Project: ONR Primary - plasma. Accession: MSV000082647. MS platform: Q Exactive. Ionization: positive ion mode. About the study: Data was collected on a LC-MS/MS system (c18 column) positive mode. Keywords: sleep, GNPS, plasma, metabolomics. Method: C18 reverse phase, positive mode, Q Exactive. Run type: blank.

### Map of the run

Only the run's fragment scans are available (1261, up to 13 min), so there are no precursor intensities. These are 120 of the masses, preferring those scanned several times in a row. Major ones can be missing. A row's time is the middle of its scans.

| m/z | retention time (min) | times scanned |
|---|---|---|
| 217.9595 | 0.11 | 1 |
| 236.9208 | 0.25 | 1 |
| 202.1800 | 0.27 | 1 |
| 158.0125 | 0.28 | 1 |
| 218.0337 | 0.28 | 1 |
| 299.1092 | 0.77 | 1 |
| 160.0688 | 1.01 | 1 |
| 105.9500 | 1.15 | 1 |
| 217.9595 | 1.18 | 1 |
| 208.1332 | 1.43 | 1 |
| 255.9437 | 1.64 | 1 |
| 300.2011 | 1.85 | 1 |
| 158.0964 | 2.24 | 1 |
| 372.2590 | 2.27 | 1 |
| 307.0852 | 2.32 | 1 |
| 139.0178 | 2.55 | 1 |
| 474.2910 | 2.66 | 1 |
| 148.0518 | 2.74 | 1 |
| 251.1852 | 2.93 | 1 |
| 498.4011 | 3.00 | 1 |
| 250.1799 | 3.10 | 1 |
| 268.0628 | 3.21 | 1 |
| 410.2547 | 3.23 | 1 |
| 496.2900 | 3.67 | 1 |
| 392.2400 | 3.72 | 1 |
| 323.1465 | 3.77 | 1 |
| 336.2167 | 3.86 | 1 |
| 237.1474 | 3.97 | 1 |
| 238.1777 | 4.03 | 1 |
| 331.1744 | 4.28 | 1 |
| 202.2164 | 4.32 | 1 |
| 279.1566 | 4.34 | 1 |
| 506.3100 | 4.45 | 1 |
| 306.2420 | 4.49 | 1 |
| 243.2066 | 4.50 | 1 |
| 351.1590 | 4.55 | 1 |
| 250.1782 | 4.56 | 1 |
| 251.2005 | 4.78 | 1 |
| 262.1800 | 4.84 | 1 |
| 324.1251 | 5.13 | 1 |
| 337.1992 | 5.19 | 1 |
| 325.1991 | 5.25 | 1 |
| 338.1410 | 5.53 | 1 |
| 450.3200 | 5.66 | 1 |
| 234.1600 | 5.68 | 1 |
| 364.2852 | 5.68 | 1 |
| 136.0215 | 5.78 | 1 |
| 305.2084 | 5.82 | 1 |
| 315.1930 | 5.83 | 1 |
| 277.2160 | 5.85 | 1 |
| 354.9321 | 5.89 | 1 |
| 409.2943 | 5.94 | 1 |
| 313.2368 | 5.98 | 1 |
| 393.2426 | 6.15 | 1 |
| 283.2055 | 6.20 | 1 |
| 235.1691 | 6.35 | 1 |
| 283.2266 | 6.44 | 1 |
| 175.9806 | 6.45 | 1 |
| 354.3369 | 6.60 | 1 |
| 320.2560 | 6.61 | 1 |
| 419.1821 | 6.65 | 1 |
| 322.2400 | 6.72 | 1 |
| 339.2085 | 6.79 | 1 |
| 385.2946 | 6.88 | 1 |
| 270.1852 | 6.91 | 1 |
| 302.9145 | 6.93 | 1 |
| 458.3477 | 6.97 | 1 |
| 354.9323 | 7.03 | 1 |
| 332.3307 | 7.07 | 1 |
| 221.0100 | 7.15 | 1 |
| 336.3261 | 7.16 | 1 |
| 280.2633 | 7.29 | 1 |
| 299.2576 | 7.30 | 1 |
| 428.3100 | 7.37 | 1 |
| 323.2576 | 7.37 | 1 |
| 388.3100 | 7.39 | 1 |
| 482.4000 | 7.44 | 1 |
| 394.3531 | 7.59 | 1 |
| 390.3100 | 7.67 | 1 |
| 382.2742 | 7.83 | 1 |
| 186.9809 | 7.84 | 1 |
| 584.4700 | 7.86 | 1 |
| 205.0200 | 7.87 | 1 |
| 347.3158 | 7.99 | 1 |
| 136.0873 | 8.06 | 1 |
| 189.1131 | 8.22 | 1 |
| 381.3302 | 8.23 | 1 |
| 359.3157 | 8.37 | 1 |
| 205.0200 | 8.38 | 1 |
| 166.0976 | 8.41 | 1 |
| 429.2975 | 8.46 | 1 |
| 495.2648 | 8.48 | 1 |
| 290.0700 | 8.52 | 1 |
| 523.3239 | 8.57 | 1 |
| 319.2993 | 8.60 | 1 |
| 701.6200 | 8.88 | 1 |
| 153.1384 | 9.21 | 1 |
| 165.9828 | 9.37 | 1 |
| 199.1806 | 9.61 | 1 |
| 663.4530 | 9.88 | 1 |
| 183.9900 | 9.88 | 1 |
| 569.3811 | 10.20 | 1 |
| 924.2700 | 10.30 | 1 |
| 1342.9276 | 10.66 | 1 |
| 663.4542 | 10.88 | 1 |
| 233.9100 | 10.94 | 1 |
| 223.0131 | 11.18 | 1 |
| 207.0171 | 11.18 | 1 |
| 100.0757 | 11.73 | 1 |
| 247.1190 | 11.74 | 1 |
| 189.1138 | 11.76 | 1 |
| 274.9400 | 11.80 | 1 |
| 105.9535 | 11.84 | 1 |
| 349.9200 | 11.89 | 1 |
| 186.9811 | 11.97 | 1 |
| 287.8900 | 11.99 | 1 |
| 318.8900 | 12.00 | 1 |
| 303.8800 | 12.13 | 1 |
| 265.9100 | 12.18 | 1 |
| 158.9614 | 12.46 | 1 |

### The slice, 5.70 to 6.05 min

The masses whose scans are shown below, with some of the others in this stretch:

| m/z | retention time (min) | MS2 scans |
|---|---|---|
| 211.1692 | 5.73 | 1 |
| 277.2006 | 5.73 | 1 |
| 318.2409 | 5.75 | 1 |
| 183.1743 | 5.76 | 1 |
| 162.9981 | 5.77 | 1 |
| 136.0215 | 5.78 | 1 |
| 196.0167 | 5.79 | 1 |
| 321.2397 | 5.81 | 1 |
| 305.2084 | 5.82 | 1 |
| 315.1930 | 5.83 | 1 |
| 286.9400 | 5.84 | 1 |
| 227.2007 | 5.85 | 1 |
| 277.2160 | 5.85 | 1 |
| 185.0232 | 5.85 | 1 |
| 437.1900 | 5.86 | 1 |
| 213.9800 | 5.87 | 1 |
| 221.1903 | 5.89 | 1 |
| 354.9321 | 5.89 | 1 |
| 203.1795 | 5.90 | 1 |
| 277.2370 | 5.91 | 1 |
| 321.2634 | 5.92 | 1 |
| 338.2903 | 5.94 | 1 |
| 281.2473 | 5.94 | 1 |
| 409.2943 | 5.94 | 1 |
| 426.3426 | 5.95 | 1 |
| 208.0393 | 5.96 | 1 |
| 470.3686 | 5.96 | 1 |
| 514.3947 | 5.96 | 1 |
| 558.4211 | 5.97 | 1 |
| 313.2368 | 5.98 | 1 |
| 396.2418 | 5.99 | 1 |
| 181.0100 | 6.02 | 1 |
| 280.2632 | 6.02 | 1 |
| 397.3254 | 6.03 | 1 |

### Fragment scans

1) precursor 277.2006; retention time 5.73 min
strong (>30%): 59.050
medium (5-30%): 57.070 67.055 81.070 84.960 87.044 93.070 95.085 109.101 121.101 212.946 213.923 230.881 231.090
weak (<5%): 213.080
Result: Tentative composition C14H29O5+.
Fragment ions:
  57.070 C4H9+
  59.050 C3H7O+
  67.055 C5H7+
  81.070 C6H9+
  87.044 C4H7O2+ (C10H22O3 lost)
  93.070 C7H9+
  95.085 C7H11+
  109.101 C8H13+
  121.101 C9H13+

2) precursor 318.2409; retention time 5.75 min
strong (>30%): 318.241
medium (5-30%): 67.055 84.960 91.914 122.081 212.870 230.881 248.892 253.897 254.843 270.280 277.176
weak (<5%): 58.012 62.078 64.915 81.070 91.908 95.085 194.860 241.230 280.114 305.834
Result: By mass alone: 95.085 C7H11+, 81.070 C6H9+, 67.055 C5H7+. No formula scored well. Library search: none.

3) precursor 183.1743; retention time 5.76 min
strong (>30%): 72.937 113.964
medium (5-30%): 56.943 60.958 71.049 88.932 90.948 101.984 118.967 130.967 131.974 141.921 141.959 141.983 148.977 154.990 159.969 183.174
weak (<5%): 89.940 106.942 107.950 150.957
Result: Tentative composition C12H23O+. This spectrum alone may not be enough to confirm it. Some main peaks are unassigned, so the spectrum may be mixed.

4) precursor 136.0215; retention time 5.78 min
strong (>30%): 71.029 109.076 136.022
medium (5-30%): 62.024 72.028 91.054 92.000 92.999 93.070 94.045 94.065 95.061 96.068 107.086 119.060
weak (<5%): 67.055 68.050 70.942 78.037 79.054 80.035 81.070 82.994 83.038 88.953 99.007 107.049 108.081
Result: Tentative composition C7H6NS+. This spectrum alone may not be enough to confirm it.

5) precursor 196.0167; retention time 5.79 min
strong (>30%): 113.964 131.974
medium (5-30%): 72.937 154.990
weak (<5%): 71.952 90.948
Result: Likely inorganic or metal-containing ion.

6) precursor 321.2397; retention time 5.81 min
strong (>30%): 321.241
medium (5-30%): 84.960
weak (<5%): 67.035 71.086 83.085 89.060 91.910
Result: Tentative composition C18H34NaO3+. A better scan would help confirm this.

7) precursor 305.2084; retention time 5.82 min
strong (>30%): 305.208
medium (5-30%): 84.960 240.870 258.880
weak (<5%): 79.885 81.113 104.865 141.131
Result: Ion formula C17H30NaO3+; adduct and structure open. This ion alone may not settle the call.

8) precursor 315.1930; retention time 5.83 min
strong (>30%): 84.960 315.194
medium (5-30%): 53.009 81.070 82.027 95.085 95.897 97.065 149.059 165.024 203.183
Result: Ion formula C18H28NaO3+; adduct and structure open. This ion alone may not settle the call.

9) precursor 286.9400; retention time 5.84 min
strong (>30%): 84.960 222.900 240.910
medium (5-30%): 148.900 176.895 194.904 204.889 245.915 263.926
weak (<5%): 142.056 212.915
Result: Likely inorganic or metal-containing ion.

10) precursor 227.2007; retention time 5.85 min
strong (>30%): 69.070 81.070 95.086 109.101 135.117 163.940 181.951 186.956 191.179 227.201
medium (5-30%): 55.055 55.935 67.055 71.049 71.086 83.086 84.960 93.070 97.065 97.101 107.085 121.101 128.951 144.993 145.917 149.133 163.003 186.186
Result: Likely formula C14H26O2 ([M+H]+, ion C14H27O2+).
Ranked candidates for C14H26O2 [M+H]+:
  6% oxacyclopentadecan-8-one, O=C1CCCCCCCOCCCCCC1
  5% 14-hydroxytetradec-9-en-2-one, CC(=O)CCCCCCC=CCCCCO
  4% tetradeca-5,9-diene-1,14-diol, OCCCCC=CCCC=CCCCCO
  85% something else
Fragment ions:
  55.055 C4H7+ (C10H20O2 lost)
  67.055 C5H7+ (C9H20O2 lost)
  69.070 C5H9+ (C9H18O2 lost)
  71.049 C4H7O+ (C10H20O lost)
  71.086 C5H11+ (C9H16O2 lost)
  81.070 C6H9+ (C8H18O2 lost)
  83.086 C6H11+ (C8H16O2 lost)
  93.070 C7H9+
  95.086 C7H11+ (C7H16O2 lost)
  97.065 C6H9O+ (C8H18O lost)
  97.101 C7H13+ (C7H14O2 lost)
  107.085 C8H11+
  109.101 C8H13+ (C6H14O2 lost)
  121.101 C9H13+
  149.133 C11H17+
  191.179 C14H23+ (2 H2O lost)
  227.201 precursor

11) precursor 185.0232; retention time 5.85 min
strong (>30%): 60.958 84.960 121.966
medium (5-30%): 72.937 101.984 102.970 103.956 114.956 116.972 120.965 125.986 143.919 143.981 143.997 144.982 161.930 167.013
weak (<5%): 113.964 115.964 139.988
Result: Likely inorganic or metal-containing ion.

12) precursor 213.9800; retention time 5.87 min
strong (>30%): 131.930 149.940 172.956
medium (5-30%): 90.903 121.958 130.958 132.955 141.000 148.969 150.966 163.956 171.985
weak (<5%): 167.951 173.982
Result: Likely inorganic or metal-containing ion.

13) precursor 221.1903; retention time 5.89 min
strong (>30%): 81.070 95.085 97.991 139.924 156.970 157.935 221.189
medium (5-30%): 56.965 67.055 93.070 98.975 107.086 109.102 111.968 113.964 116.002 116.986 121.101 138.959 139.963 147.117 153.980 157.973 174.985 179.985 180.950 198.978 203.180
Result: Likely formula C15H24O ([M+H]+, ion C15H25O+). Some main peaks are unassigned, so the spectrum may be mixed.

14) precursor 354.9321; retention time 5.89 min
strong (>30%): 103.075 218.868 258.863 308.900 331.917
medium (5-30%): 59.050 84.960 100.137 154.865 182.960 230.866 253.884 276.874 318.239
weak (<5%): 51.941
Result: Likely inorganic or metal-containing ion.

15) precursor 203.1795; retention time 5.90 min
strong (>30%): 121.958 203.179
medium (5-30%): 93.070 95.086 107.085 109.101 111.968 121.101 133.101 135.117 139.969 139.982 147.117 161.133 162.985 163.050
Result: Appears at about the same time as scan 13, and the two masses fit one molecule, C15H24O, as [M+H]+ there and [M+H-H2O]+ here. The ion is then C15H23+.

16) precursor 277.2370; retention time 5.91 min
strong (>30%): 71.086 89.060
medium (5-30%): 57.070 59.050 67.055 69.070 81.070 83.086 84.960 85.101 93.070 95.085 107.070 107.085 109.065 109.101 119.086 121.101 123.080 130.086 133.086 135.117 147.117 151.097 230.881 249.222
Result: [M+H]+ of C15H32O4; best candidate, uncertain: 2-[2-(2-nonoxyethoxy)ethoxy]ethanol, CCCCCCCCCOCCOCCOCCO. Class: Organooxygen compounds.
Ranked candidates for C15H32O4 [M+H]+:
  55% 2-[2-(2-nonoxyethoxy)ethoxy]ethanol, CCCCCCCCCOCCOCCOCCO
  45% something else
Fragment ions:
  57.070 C4H9+
  59.050 C3H7O+
  67.055 C5H7+
  69.070 C5H9+
  71.086 C5H11+
  81.070 C6H9+
  83.086 C6H11+
  85.101 C6H13+ (C9H20O4 lost)
  93.070 C7H9+
  95.085 C7H11+
  107.070 C4H11O3+ (C11H22O lost)
  107.085 C8H11+
  109.065 C7H9O+
  109.101 C8H13+
  119.086 C9H11+
  121.101 C9H13+
  123.080 C8H11O+
  135.117 C10H15+
  147.117 C11H15+
  151.097 C6H15O4+ (C9H18 lost)

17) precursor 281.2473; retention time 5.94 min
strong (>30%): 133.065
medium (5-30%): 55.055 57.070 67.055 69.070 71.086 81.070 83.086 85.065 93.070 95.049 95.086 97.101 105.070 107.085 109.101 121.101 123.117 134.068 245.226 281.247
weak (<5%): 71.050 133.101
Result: Ion formula C18H33O2+; adduct and structure open.
Fragment ions:
  55.055 C4H7+
  57.070 C4H9+
  67.055 C5H7+
  69.070 C5H9+
  71.050 C4H7O+
  71.086 C5H11+
  81.070 C6H9+
  83.086 C6H11+ (C12H22O2 lost)
  85.065 C5H9O+ (C13H24O lost)
  93.070 C7H9+ (C11H24O2 lost)
  95.049 C6H7O+ (C12H26O lost)
  95.086 C7H11+ (C11H22O2 lost)
  97.101 C7H13+ (C11H20O2 lost)
  105.070 C8H9+
  107.085 C8H11+ (C10H22O2 lost)
  109.101 C8H13+ (C10H20O2 lost)
  121.101 C9H13+ (C9H20O2 lost)
  123.117 C9H15+ (C9H18O2 lost)
  133.101 C10H13+
  245.226 C18H29+ (2 H2O lost)
  281.247 precursor

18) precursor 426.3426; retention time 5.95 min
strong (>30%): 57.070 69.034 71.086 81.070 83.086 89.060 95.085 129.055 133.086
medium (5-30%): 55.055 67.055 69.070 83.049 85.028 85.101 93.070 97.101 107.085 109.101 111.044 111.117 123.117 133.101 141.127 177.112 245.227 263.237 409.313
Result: [M+NH4]+ of C21H44O7; a weak lead is CCCCCCCCCOCCOCCOCCOCCOCCOCCO or something close to it. Class: Organooxygen compounds.
Ranked candidates for C21H44O7 [M+NH4]+:
  41% CCCCCCCCCOCCOCCOCCOCCOCCOCCO
  3% CCC(C)CCCCCOCCOCCOCCOCCOCCOCCO (in silico)
  56% something else
Fragment ions:
  55.055 C4H7+
  57.070 C4H9+
  67.055 C5H7+
  69.034 C4H5O+
  69.070 C5H9+
  71.086 C5H11+
  81.070 C6H9+
  83.049 C5H7O+
  83.086 C6H11+
  85.028 C4H5O2+
  85.101 C6H13+
  89.060 C4H9O2+
  93.070 C7H9+
  95.085 C7H11+
  97.101 C7H13+
  107.085 C8H11+
  109.101 C8H13+
  111.044 C6H7O2+
  111.117 C8H15+
  123.117 C9H15+
  129.055 C6H9O3+
  133.086 C6H13O3+
  133.101 C10H13+
  141.127 C9H17O+
  177.112 C8H17O4+
  263.237 C18H31O+

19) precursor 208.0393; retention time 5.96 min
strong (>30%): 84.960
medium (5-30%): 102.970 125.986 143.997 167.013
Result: Likely calcium adduct ion: CaC7H10N3O2+.

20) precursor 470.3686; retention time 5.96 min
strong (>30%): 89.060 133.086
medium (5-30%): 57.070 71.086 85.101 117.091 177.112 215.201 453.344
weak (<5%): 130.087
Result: [M+NH4]+ of C23H48O8; a weak lead is CCCCCCCCCOCCOCCOCCOCCOCCOCCOCCO or something close to it. Class: Organooxygen compounds.
Ranked candidates for C23H48O8 [M+NH4]+:
  41% CCCCCCCCCOCCOCCOCCOCCOCCOCCOCCO
  3% CCC(C)CCCCCOCCOCCOCCOCCOCCOCCOCCO (in silico)
  3% CC(C)CCCCCCOCCOCCOCCOCCOCCOCCOCCO (in silico)
  53% something else
Fragment ions:
  57.070 C4H9+
  71.086 C5H11+
  85.101 C6H13+
  89.060 C4H9O2+
  117.091 C6H13O2+
  133.086 C6H13O3+
  177.112 C8H17O4+
  215.201 C13H27O2+
  453.344 C23H49O8+ (NH3 lost)

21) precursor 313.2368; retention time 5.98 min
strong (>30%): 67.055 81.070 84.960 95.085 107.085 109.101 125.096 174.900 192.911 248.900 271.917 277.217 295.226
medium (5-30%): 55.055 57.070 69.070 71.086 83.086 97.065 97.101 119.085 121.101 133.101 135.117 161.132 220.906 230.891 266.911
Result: Ion formula C18H33O4+; adduct and structure open.
Fragment ions:
  55.055 C4H7+
  57.070 C4H9+
  67.055 C5H7+
  69.070 C5H9+
  71.086 C5H11+
  81.070 C6H9+
  83.086 C6H11+
  95.085 C7H11+
  97.065 C6H9O+
  97.101 C7H13+
  107.085 C8H11+
  109.101 C8H13+
  119.085 C9H11+
  121.101 C9H13+ (C9H20O4 lost)
  125.096 C8H13O+ (C10H20O3 lost)
  133.101 C10H13+
  135.117 C10H15+ (C8H18O4 lost)
  161.132 C12H17+
  277.217 C18H29O2+ (2 H2O lost)
  295.226 C18H31O3+ (H2O lost)

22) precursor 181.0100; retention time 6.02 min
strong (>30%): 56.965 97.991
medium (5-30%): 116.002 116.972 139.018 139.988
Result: Likely inorganic or metal-containing ion.

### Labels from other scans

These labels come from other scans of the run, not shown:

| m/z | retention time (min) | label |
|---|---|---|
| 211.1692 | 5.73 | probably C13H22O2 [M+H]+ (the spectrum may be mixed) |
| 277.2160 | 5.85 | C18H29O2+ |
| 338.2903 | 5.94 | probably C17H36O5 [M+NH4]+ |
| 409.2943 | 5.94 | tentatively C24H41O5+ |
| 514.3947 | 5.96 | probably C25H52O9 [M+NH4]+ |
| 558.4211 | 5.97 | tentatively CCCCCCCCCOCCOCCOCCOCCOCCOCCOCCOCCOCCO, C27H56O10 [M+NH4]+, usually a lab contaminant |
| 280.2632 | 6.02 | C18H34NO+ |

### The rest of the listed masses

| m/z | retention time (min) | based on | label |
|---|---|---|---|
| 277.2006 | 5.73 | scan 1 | tentatively C14H29O5+ |
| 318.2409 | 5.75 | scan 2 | unassigned |
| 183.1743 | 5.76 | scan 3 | tentatively C12H23O+ (the spectrum may be mixed) |
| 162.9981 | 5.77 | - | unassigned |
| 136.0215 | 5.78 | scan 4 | tentatively C7H6NS+ |
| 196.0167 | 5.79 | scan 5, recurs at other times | probably an inorganic or metal-containing ion (perhaps background, or a peak's tail) |
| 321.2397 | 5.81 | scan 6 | tentatively C18H34NaO3+ |
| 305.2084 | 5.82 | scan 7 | probably C17H30NaO3+ |
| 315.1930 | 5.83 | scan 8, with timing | probably C18H28NaO3+, though it may just be [M+K]+ of the molecule that gives 277.2370 (tentatively 2-[2-(2-nonoxyethoxy)ethoxy]ethanol), usually a lab contaminant |
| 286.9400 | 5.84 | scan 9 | probably an inorganic or metal-containing ion |
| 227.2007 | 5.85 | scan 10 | probably C14H26O2 [M+H]+ |
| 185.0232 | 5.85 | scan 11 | probably an inorganic or metal-containing ion |
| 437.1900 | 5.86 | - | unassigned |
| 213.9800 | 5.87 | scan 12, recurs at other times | probably an inorganic or metal-containing ion (perhaps background, or a peak's tail) |
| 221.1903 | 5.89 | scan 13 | probably C15H24O [M+H]+ (the spectrum may be mixed) |
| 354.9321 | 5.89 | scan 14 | probably an inorganic or metal-containing ion |
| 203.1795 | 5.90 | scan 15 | probably C15H23+ (the spectrum may be mixed) |
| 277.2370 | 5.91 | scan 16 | tentatively 2-[2-(2-nonoxyethoxy)ethoxy]ethanol, C15H32O4 [M+H]+, usually a lab contaminant |
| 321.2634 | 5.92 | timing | probably [M+H]+ of the molecule that gives 338.2903 (C17H36O5) |
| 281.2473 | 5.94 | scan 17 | C18H33O2+ |
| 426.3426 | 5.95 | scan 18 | tentatively CCCCCCCCCOCCOCCOCCOCCOCCOCCO or an isomer, C21H44O7 [M+NH4]+, usually a lab contaminant |
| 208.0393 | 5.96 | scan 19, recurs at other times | probably a calcium adduct ion (perhaps background, or a peak's tail) |
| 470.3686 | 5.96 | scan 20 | tentatively CCCCCCCCCOCCOCCOCCOCCOCCOCCOCCO or an isomer, C23H48O8 [M+NH4]+, usually a lab contaminant |
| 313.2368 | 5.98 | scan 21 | C18H33O4+ |
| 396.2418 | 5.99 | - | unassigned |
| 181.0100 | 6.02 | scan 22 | probably an inorganic or metal-containing ion |
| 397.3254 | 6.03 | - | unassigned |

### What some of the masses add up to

- At 5.94 min, 2 masses probably come from one molecule, C17H36O5: 338.2903 [M+NH4]+ and 321.2634 [M+H]+.